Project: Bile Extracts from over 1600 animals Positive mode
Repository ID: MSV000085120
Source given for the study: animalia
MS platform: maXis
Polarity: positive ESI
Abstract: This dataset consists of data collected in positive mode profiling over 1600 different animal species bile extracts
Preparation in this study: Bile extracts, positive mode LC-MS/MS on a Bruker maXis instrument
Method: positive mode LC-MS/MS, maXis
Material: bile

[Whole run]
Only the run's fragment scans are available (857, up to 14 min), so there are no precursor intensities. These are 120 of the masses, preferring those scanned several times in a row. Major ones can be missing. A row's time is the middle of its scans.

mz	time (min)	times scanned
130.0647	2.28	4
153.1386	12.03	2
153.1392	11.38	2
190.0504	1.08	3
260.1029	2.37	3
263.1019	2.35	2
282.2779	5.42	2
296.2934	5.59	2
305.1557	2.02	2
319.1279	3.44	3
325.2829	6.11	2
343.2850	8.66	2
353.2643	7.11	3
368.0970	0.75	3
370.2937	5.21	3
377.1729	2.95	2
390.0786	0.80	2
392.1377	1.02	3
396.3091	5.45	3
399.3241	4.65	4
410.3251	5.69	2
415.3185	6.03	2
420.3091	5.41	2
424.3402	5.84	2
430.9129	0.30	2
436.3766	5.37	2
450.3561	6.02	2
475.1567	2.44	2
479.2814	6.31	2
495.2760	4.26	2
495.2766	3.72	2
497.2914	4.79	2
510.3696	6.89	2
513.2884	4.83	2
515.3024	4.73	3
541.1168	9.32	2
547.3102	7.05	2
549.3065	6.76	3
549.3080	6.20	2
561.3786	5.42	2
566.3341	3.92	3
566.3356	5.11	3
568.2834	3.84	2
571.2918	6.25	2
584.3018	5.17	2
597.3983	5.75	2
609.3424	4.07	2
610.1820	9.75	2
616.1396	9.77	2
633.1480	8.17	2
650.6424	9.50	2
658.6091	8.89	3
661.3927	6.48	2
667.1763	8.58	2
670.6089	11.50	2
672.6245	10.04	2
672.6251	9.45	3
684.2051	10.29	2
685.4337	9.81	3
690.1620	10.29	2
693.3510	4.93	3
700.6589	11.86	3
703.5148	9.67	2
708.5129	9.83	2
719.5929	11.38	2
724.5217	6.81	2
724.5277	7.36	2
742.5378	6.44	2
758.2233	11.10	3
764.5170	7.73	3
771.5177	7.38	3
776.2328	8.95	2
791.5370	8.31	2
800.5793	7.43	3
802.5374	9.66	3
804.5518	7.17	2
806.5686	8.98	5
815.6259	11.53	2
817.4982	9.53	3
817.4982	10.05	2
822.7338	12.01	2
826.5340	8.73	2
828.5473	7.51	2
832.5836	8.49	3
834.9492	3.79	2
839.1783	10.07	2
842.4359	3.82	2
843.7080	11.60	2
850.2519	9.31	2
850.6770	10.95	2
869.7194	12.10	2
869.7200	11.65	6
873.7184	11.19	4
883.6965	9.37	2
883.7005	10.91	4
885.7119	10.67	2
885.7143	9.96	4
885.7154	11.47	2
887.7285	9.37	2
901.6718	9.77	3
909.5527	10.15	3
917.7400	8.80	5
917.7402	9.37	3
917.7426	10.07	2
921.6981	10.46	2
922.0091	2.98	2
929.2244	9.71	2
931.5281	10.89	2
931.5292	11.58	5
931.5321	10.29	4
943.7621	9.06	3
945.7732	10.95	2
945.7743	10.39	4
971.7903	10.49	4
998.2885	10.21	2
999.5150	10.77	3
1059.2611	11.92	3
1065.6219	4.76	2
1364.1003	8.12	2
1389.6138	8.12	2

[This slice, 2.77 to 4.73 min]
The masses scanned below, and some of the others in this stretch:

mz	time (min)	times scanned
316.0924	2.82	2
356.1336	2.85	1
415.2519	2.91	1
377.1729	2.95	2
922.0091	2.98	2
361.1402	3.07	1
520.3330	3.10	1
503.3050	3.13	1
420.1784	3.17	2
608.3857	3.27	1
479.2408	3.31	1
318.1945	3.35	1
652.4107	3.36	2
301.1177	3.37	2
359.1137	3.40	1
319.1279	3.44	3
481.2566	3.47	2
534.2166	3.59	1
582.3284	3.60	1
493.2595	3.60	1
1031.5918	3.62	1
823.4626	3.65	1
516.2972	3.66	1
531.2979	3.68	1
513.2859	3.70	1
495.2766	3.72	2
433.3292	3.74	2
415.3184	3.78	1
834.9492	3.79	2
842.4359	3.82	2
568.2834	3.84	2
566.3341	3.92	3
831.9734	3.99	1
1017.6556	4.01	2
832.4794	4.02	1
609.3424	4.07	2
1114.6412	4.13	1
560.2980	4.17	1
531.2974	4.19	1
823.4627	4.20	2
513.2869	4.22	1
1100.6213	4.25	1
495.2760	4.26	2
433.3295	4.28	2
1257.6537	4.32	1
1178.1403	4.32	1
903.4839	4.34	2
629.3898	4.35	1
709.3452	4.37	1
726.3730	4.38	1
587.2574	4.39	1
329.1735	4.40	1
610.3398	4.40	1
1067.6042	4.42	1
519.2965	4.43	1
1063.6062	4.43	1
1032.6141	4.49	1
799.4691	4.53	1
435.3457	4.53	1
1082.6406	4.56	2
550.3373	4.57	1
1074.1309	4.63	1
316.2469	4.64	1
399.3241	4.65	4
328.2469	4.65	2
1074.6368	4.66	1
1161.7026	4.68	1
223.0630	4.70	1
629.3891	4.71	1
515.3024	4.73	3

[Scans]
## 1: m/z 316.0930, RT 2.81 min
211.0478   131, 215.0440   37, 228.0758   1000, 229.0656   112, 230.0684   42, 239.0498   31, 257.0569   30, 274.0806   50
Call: Ranked ion formulas (unconfirmed): C12H18N3O5S+, score 0.09.

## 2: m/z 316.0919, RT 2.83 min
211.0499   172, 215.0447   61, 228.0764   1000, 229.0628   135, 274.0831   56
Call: Ranked ion formulas (unconfirmed): C15H14N3O5+, score 0.69. If right, neutral C15H13N3O5, [M+H]+. Under C15H14N3O5+: fragment formulas: 274.0831 C13H12N3O4+, 228.0764 C12H10N3O2+, 215.0447 C11H7N2O3+, 211.0499 C12H7N2O2+.

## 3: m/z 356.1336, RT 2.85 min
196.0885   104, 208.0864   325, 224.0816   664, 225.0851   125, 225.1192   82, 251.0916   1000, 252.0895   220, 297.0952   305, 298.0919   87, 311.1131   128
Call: Precursor loses CH3NO to 311.1131.

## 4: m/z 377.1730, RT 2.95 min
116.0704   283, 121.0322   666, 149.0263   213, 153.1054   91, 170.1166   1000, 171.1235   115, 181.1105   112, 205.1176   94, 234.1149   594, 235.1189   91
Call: Low-mass fragments fit 116.0704 C5H10NO2+. Ranked ion formulas (unconfirmed): C16H29N2O6S+, score 0.14.

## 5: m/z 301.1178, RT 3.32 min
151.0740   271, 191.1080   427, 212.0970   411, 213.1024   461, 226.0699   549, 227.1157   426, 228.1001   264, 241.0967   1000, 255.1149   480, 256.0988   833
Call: Ion formula probably C16H17N2O4+. Confidence 0.80.
Peak assignments:
  m/z 151.0740 C9H11O2+ (loss of C7H6N2O2)
  m/z 191.1080 C12H15O2+ (loss of C4H2N2O2)
  m/z 213.1024 C13H13N2O+ (loss of C3H4O3)
  m/z 227.1157 C14H15N2O+ (loss of C2H2O3)
  m/z 228.1001 C14H14NO2+ (loss of C2H3NO2)
  m/z 241.0967 C14H13N2O2+ (loss of C2H4O2)
  m/z 256.0988 C15H14NO3+ (loss of CH3NO)

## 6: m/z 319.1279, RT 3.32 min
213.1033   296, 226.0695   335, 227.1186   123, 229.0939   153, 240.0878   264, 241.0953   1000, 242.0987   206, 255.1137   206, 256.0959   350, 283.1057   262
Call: Likely formula C16H18N2O5 ([M+H]+, ion C16H19N2O5+). Confidence 0.93.
Peak assignments:
  m/z 213.1033 C13H13N2O+ (loss of C3H6O4)
  m/z 226.0695 C10H12NO5+ (loss of C6H7N)
  m/z 227.1186 C14H15N2O+ (loss of C2H4O4)
  m/z 240.0878 C11H14NO5+ (loss of C5H5N)
  m/z 241.0953 C14H13N2O2+ (loss of C2H6O3)
  m/z 255.1137 C15H15N2O2+ (loss of CH2O2 + H2O)
  m/z 256.0959 C15H14NO3+ (loss of CH5NO2)
  m/z 283.1057 C16H15N2O3+ (loss of 2 H2O)
Candidates for C16H18N2O5 [M+H]+, with the chance of each:
  C=CC1=C(C)C(O)(C=C2NC(=O)C(CCC(=O)O)=C2C)NC1=O (0.09)
  C=CC1=C(C)C(=O)NC1(O)C=C1NC(=O)C(CCC(=O)O)=C1C (0.08)
  C=CC1=C(C)C(=O)NC1=CC1(O)NC(=O)C(CCC(=O)O)=C1C (0.05)
  not listed (0.78)

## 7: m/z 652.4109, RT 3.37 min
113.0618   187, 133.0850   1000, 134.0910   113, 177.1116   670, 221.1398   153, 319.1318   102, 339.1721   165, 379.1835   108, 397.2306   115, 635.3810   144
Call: Likely HO-PEG14-OH, OCCOCCOCCOCCOCCOCCOCCOCCOCCOCCOCCOCCOCCOCCO (C28H58O15, [M+NH4]+). Confidence 0.85. Likely class: Organooxygen compounds.
Peak assignments:
  m/z 133.0850 C6H13O3+ from *CCOCCOCCO
  m/z 177.1116 C8H17O4+ from *CCOCCOCCOCCO
  m/z 221.1398 C10H21O5+ from *CCOCCOCCOCCOCCO
  m/z 319.1318 C21H19O3+
  m/z 339.1721 C25H23O+
  m/z 635.3810 C28H59O15+ (loss of NH3)
Candidates for C28H58O15 [M+NH4]+, with the chance of each:
  HO-PEG14-OH, OCCOCCOCCOCCOCCOCCOCCOCCOCCOCCOCCOCCOCCOCCO (0.85)
  not listed (0.15)

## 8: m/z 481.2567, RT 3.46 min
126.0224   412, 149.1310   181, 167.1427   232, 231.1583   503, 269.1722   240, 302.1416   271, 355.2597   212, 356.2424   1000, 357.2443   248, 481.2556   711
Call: Likely formula C21H40N2O8S ([M+H]+, ion C21H41N2O8S+). Confidence 0.93. Likely class: Fatty Acyls.
Peak assignments:
  m/z 126.0224 C2H8NO3S+
  m/z 149.1310 C11H17+
  m/z 167.1427 C11H19O+
  m/z 231.1583 C12H23O4+
  m/z 302.1416 C14H24NO4S+ (loss of C7H17NO4)
  m/z 355.2597 C19H35N2O4+ (loss of C2H6O4S)
  m/z 356.2424 C19H34NO5+ (loss of C2H7NO3S)
  m/z 481.2556 C21H41N2O8S+ precursor
Candidates for C21H40N2O8S [M+H]+, with the chance of each:
  C[N+](C)(C)CC(CC(=O)[O-])OC(=O)CCCCCCCCCCC(=O)NCCS(=O)(=O)O (in silico) (0.22)
  not listed (0.78)

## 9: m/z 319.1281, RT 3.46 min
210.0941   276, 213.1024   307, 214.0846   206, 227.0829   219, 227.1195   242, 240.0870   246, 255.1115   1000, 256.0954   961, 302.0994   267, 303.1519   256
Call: Likely formula C16H18N2O5 ([M+H]+, ion C16H19N2O5+). Confidence 0.88.
Peak assignments:
  m/z 213.1024 C13H13N2O+ (loss of C3H6O4)
  m/z 214.0846 C13H12NO2+ (loss of C3H7NO3)
  m/z 227.0829 C13H11N2O2+ (loss of C3H8O3)
  m/z 227.1195 C14H15N2O+ (loss of C2H4O4)
  m/z 240.0870 C11H14NO5+ (loss of C5H5N)
  m/z 255.1115 C15H15N2O2+ (loss of CH2O2 + H2O)
  m/z 256.0954 C15H14NO3+ (loss of CH5NO2)
  m/z 302.0994 C16H16NO5+ (loss of NH3)

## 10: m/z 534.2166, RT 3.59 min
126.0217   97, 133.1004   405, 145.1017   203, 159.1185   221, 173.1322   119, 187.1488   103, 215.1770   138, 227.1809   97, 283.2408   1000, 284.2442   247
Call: Low-mass fragments fit 145.1017 C11H13+.

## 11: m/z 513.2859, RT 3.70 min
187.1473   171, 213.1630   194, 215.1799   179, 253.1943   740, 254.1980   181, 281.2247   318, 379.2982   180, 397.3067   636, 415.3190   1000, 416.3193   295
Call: The ion is C27H45O7S+. Confidence 0.99. Likely class: Steroids and steroid derivatives.
Peak assignments:
  m/z 187.1473 C14H19+
  m/z 213.1630 C16H21+
  m/z 215.1799 C16H23+
  m/z 253.1943 C19H25+
  m/z 281.2247 C21H29+
  m/z 415.3190 C27H43O3+ (loss of H2O4S)

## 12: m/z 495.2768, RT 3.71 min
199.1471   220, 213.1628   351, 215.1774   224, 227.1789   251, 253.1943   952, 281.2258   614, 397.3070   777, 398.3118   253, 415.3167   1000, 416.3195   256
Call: Likely formula C27H46O8S ([M+H-2H2O]+, ion C27H43O6S+). Confidence 0.80. Likely class: Steroids and steroid derivatives.
Peak assignments:
  m/z 199.1471 C15H19+
  m/z 213.1628 C16H21+
  m/z 215.1774 C16H23+
  m/z 227.1789 C17H23+
  m/z 253.1943 C19H25+
  m/z 281.2258 C21H29+
  m/z 397.3070 C27H41O2+ (loss of H2O4S)
  m/z 415.3167 C27H43O3+ (loss of SO3)
Candidates for C27H46O8S [M+H-2H2O]+, with the chance of each:
  CC(CCC1OCC1COS(=O)(=O)O)C1CCC2C3C(O)CC4CC(O)CCC4(C)C3CC(O)C12C (in silico) (0.08)
  CC(COS(=O)(=O)O)C(=O)CCC(C)C1CCC2C3C(O)CC4CC(O)CCC4(C)C3CC(O)C12C (in silico) (0.03)
  not listed (0.89)

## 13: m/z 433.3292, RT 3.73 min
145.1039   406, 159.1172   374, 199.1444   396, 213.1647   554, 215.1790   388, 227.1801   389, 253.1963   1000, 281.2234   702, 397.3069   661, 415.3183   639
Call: Likely formula C27H48O6 ([M+H-2H2O]+, ion C27H45O4+). Confidence 0.74. Likely class: Steroids and steroid derivatives.
Peak assignments:
  m/z 159.1172 C12H15+
  m/z 213.1647 C16H21+
  m/z 215.1790 C16H23+
  m/z 227.1801 C17H23+
  m/z 397.3069 C27H41O2+ (loss of 2 H2O)
  m/z 415.3183 C27H43O3+ (loss of H2O)

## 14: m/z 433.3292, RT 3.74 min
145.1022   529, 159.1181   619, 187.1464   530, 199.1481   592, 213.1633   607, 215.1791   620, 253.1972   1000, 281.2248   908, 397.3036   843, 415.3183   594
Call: The ion is C27H45O4+. Confidence 0.95. Likely class: Steroids and steroid derivatives. A better scan would help confirm this.
Peak assignments:
  m/z 145.1022 C11H13+
  m/z 159.1181 C12H15+
  m/z 187.1464 C14H19+
  m/z 199.1481 C15H19+
  m/z 213.1633 C16H21+
  m/z 215.1791 C16H23+
  m/z 415.3183 C27H43O3+ (loss of H2O)

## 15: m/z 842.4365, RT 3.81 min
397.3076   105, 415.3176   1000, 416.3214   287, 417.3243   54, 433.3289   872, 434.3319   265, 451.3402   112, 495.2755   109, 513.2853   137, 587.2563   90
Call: Likely formula C23H28N2O5 ([2M+NH4]+, ion C46H60N5O10+). This ion alone may not settle the call. Confidence 0.74.
Peak assignments:
  m/z 587.2563 C30H39N2O10+

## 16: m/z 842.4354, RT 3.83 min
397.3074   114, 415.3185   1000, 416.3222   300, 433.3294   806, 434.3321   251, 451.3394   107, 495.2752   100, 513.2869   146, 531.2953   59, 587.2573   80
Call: Likely formula C23H28N2O5 ([2M+NH4]+, ion C46H60N5O10+). Confidence 0.77. Likely class: Cinnamic acids and derivatives. This ion alone may not settle the call.

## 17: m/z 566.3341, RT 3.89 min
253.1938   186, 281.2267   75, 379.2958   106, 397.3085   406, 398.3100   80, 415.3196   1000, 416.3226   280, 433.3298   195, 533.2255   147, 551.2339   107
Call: Tentatively 5beta-scymnol sulfate, CC(CCC(O)C(CO)COS(=O)(=O)O)C1CCC2C3C(O)CC4CC(O)CCC4(C)C3CC(O)C12C or a related isomer (C27H48O9S, [M+NH4]+). Confidence 0.51. Likely class: Steroids and steroid derivatives.
Peak assignments:
  m/z 253.1938 C19H25+
  m/z 415.3196 C24H47O3S+ (loss of C3H5NO6)
  m/z 433.3298 C24H49O4S+ (loss of C3H3NO5)
Candidates for C27H48O9S [M+NH4]+, with the chance of each:
  5beta-scymnol sulfate, CC(CCC(O)C(CO)COS(=O)(=O)O)C1CCC2C3C(O)CC4CC(O)CCC4(C)C3CC(O)C12C (0.18)
  not listed (0.82)

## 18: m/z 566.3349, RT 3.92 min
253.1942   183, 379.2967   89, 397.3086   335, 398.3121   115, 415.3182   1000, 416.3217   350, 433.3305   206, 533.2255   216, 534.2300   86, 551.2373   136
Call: Ion formula probably C27H52NO9S+. This ion alone may not settle the call.

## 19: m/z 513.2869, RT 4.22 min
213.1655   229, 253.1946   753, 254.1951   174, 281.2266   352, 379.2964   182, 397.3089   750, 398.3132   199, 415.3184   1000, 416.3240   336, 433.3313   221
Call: The ion is C27H45O7S+. Confidence 0.99.
Peak assignments:
  m/z 253.1946 C19H25+
  m/z 397.3089 C24H45O2S+ (loss of C3O5)
  m/z 415.3184 C27H43O3+ (loss of H2O4S)
  m/z 433.3313 C27H45O4+ (loss of SO3)

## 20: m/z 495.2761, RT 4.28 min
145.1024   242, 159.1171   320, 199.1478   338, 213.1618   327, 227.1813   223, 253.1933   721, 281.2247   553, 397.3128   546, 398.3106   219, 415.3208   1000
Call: Likely formula C27H46O8S ([M+H-2H2O]+, ion C27H43O6S+). Confidence 0.79. Likely class: Steroids and steroid derivatives.
Peak assignments:
  m/z 145.1024 C11H13+
  m/z 159.1171 C12H15+
  m/z 199.1478 C15H19+
  m/z 213.1618 C16H21+
  m/z 227.1813 C14H27S+
  m/z 253.1933 C19H25+
  m/z 281.2247 C21H29+
  m/z 397.3128 C27H41O2+ (loss of H2O4S)
  m/z 415.3208 C27H43O3+ (loss of SO3)
Candidates for C27H46O8S [M+H-2H2O]+, with the chance of each:
  CC(CCC1OCC1COS(=O)(=O)O)C1CCC2C3C(O)CC4CC(O)CCC4(C)C3CC(O)C12C (in silico) (0.08)
  CC(COS(=O)(=O)O)C(=O)CCC(C)C1CCC2C3C(O)CC4CC(O)CCC4(C)C3CC(O)C12C (in silico) (0.03)
  not listed (0.89)

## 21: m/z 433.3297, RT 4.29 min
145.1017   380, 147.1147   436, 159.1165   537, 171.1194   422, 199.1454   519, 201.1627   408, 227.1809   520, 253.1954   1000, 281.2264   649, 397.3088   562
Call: The ion is C27H45O4+. Much of the strong signal is not assigned to this ion.

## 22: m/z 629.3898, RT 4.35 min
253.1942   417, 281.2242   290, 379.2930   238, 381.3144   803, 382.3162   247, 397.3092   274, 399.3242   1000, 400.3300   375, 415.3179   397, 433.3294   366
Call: No annotation.

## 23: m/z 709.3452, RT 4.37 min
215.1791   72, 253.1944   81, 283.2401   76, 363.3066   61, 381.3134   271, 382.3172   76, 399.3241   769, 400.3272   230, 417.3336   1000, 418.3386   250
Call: Likely formula C33H56O14S ([M+H]+, ion C33H57O14S+). Confidence 0.90. Likely class: Steroids and steroid derivatives.
Peak assignments:
  m/z 215.1791 C16H23+
  m/z 253.1944 C19H25+
  m/z 283.2401 C21H31+
  m/z 381.3134 C27H41O+
  m/z 399.3241 C27H43O2+
  m/z 417.3336 C27H45O3+

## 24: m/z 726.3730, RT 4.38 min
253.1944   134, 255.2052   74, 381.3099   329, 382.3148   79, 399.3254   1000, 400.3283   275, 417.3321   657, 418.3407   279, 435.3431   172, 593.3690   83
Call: Comes out with scan 23, and the two masses fit one molecule, C33H56O14S, as [M+H]+ there and [M+NH4]+ here. That would make the ion C33H60NO14S+.
Peak assignments:
  m/z 253.1944 C19H25+
  m/z 417.3321 C27H45O3+
  m/z 435.3431 C27H47O4+
  m/z 593.3690 C30H57O9S+ (loss of C3H3NO5)

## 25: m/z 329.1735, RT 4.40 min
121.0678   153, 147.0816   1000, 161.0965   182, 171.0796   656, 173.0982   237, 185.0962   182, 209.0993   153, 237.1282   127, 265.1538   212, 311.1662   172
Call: The ion is C20H25O4+. Confidence 0.99.
Peak assignments:
  m/z 147.0816 C10H11O+ (loss of C10H14O3)
  m/z 161.0965 C11H13O+ (loss of C9H12O3)
  m/z 171.0796 C12H11O+ (loss of C8H14O3)
  m/z 185.0962 C13H13O+ (loss of C7H12O3)
  m/z 237.1282 C17H17O+ (loss of C3H8O3)
  m/z 311.1662 C20H23O3+ (loss of H2O)

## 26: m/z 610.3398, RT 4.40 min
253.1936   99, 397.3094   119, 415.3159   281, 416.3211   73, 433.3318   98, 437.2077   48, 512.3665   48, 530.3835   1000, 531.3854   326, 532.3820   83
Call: Ion formula probably C32H50NO10+. What was isolated is the M+2 isotope of that ion.

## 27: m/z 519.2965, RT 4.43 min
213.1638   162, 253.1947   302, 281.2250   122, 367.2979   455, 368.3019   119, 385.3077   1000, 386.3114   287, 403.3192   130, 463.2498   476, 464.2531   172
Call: C26H46O8S, [M+H]+: OC1CCC2(C)C(C1)CC(O)C1C2CC(O)C2(C)C(C(C)CCC(CCO)OS(=O)(=O)O)CCC12 or an isomer (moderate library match).
Peak assignments:
  m/z 213.1638 C16H21+
  m/z 253.1947 C19H25+
  m/z 281.2250 C21H29+

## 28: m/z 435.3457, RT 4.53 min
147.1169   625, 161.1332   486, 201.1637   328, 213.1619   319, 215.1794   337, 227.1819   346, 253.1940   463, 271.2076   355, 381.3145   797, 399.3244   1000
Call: The ion is C27H47O4+. Confidence 1.00. Likely class: Steroids and steroid derivatives.
Peak assignments:
  m/z 147.1169 C11H15+
  m/z 161.1332 C12H17+
  m/z 201.1637 C15H21+
  m/z 213.1619 C16H21+
  m/z 215.1794 C16H23+
  m/z 381.3145 C27H41O+ (loss of 3 H2O)
  m/z 399.3244 C27H43O2+ (loss of 2 H2O)

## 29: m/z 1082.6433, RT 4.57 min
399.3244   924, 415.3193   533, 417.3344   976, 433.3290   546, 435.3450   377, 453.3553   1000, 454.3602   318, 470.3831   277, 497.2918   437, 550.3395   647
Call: The ion is C54H100NO16S2+. This ion alone may not settle the call. Confidence 0.95.
Peak assignments:
  m/z 399.3244 C27H43O2+
  m/z 417.3344 C27H45O3+
  m/z 433.3290 C27H45O4+
  m/z 435.3450 C27H47O4+

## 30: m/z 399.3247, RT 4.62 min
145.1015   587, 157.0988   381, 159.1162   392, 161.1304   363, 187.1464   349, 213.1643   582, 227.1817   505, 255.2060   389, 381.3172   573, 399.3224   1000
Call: Likely formula C27H46O4 ([M+H-2H2O]+, ion C27H43O2+). Confidence 0.70. Likely class: Steroids and steroid derivatives.
Peak assignments:
  m/z 145.1015 C11H13+
  m/z 159.1162 C12H15+
  m/z 187.1464 C14H19+
  m/z 213.1643 C16H21+ (loss of C11H22O2)
  m/z 381.3172 C27H41O+ (loss of H2O)
  m/z 399.3224 C27H43O2+ precursor
Candidates for C27H46O4 [M+H-2H2O]+, with the chance of each:
  3alpha,7alpha,12alpha-trihydroxy-5beta-cholestan-26-al, CC(C=O)CCCC(C)C1CCC2C3C(O)CC4CC(O)CCC4(C)C3CC(O)C12C (0.17)
  not listed (0.83)

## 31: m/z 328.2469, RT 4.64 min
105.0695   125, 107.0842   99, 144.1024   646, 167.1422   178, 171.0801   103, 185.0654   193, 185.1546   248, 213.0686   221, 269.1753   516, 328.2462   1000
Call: A weak lead: CAR 11:1, C18H33NO4, [M+H]+. Confidence 0.58.
Peak assignments:
  m/z 105.0695 C8H9+
  m/z 107.0842 C8H11+
  m/z 144.1024 C7H14NO2+ (loss of C11H20O2)
  m/z 167.1422 C11H19O+ (loss of C7H15NO3)
  m/z 171.0801 C12H11O+
  m/z 185.1546 C11H21O2+ (loss of C7H13NO2)
  m/z 269.1753 C15H25O4+ (loss of C3H9N)
  m/z 328.2462 C18H34NO4+ precursor

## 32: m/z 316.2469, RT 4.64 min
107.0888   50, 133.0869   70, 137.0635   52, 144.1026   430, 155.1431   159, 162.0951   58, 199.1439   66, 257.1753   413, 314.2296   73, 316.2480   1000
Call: The ion is C17H34NO4+. Confidence 0.97. Likely class: Fatty Acyls.
Peak assignments:
  m/z 144.1026 C7H14NO2+ (loss of C10H20O2)
  m/z 155.1431 C10H19O+ (loss of C7H15NO3)
  m/z 257.1753 C14H25O4+ (loss of C3H9N)
  m/z 316.2480 C17H34NO4+ precursor

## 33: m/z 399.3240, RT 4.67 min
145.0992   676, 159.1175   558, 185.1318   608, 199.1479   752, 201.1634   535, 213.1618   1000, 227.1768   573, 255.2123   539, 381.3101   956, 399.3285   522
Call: The ion is C27H43O2+. Confidence 1.00.
Peak assignments:
  m/z 159.1175 C12H15+
  m/z 185.1318 C14H17+
  m/z 199.1479 C15H19+
  m/z 201.1634 C15H21+ (loss of C12H22O2)
  m/z 213.1618 C16H21+ (loss of C11H22O2)
  m/z 227.1768 C17H23+ (loss of C10H20O2)
  m/z 255.2123 C19H27+ (loss of C8H16O2)
  m/z 399.3285 C27H43O2+ precursor
Candidates for C27H46O4 [M+H-2H2O]+, with the chance of each:
  3alpha,7alpha,12alpha-trihydroxy-5beta-cholestan-26-al, CC(C=O)CCCC(C)C1CCC2C3C(O)CC4CC(O)CCC4(C)C3CC(O)C12C (0.15)
  not listed (0.85)

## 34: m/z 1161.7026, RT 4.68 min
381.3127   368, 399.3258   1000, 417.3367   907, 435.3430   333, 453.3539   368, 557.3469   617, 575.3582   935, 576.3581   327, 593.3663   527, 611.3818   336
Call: No annotation.

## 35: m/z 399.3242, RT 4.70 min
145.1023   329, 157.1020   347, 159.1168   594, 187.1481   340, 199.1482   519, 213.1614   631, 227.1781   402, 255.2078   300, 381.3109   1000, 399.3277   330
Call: The ion is C27H43O2+. Confidence 1.00. Likely class: Steroids and steroid derivatives.
Peak assignments:
  m/z 145.1023 C11H13+
  m/z 157.1020 C12H13+
  m/z 159.1168 C12H15+
  m/z 187.1481 C14H19+
  m/z 199.1482 C15H19+
  m/z 213.1614 C16H21+ (loss of C11H22O2)
  m/z 227.1781 C17H23+ (loss of C10H20O2)
  m/z 255.2078 C19H27+ (loss of C8H16O2)
  m/z 381.3109 C27H41O+ (loss of H2O)
  m/z 399.3277 C27H43O2+ precursor

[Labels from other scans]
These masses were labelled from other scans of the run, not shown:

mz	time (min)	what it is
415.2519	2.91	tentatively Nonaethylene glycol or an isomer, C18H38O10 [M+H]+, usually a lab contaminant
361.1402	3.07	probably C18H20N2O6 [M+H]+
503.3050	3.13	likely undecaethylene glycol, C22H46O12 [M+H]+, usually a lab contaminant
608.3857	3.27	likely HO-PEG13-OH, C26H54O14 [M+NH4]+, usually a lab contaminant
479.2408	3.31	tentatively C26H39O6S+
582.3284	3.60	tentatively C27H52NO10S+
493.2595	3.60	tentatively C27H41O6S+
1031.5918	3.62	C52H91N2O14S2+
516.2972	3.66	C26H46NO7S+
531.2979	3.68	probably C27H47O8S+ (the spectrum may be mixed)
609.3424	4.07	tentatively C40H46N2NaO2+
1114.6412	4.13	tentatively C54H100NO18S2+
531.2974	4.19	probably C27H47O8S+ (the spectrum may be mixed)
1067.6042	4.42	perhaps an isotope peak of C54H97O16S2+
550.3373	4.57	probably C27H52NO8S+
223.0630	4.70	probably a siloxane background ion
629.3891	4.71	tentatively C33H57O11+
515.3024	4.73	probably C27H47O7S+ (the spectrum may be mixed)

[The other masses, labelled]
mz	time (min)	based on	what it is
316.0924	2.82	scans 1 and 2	unknown
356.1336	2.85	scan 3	unknown
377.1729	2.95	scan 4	unknown
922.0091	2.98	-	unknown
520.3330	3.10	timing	probably [M+NH4]+ of the molecule that gives 503.3050 (likely undecaethylene glycol), usually a lab contaminant
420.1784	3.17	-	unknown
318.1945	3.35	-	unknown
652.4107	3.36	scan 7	likely HO-PEG14-OH, C28H58O15 [M+NH4]+, usually a lab contaminant
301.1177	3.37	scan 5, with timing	probably [M+H-H2O]+ of the molecule that gives 319.1279 (C16H18N2O5)
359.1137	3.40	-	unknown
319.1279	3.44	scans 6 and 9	probably C16H18N2O5 [M+H]+
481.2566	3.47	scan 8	probably C21H40N2O8S [M+H]+
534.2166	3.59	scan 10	unknown
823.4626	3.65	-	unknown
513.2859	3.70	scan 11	C27H45O7S+
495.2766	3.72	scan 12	probably C27H46O8S [M+H-2H2O]+
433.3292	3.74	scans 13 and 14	probably C27H48O6 [M+H-2H2O]+
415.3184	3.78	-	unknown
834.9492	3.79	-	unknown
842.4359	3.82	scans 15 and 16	probably C23H28N2O5 [2M+NH4]+
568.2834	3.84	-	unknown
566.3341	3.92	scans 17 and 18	tentatively 5beta-scymnol sulfate or an isomer, C27H48O9S [M+NH4]+
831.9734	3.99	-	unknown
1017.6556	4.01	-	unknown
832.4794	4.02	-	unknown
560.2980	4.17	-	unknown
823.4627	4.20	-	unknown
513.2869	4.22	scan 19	C27H45O7S+
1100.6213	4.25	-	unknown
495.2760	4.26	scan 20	probably C27H46O8S [M+H-2H2O]+
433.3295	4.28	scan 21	probably C27H45O4+ (the spectrum may be mixed)
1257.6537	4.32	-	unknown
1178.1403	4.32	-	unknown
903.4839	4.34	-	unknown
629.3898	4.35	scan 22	unknown
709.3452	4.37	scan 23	probably C33H56O14S [M+H]+
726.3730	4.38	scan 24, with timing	probably [M+NH4]+ of the molecule that gives 709.3452 (C33H56O14S)
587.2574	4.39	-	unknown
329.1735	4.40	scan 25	C20H25O4+
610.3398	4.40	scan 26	perhaps an isotope peak of C32H50NO10+
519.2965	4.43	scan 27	tentatively CC(CCC(CCO)OS(=O)(=O)O)C1CCC2C3C(O)CC4CC(O)CCC4(C)C3CC(O)C12C or an isomer, C26H46O8S [M+H]+
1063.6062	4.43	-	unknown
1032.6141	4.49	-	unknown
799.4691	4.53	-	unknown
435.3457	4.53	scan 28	C27H47O4+
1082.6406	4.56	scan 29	probably C54H100NO16S2+
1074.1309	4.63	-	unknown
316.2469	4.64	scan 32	C17H34NO4+
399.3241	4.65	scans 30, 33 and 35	probably C27H46O4 [M+H-2H2O]+
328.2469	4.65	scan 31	tentatively CAR 11:1, C18H33NO4 [M+H]+
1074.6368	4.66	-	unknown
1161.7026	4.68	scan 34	unknown

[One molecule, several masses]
- At 3.13 min, 2 masses probably come from one molecule, likely undecaethylene glycol (C22H46O12), usually a lab contaminant: 503.3050 [M+H]+ and 520.3330 [M+NH4]+.
- At 3.44 min, 2 masses probably come from one molecule, C16H18N2O5: 319.1279 [M+H]+ and 301.1177 [M+H-H2O]+.
- At 4.37 min, 2 masses probably come from one molecule, C33H56O14S: 709.3452 [M+H]+ and 726.3730 [M+NH4]+.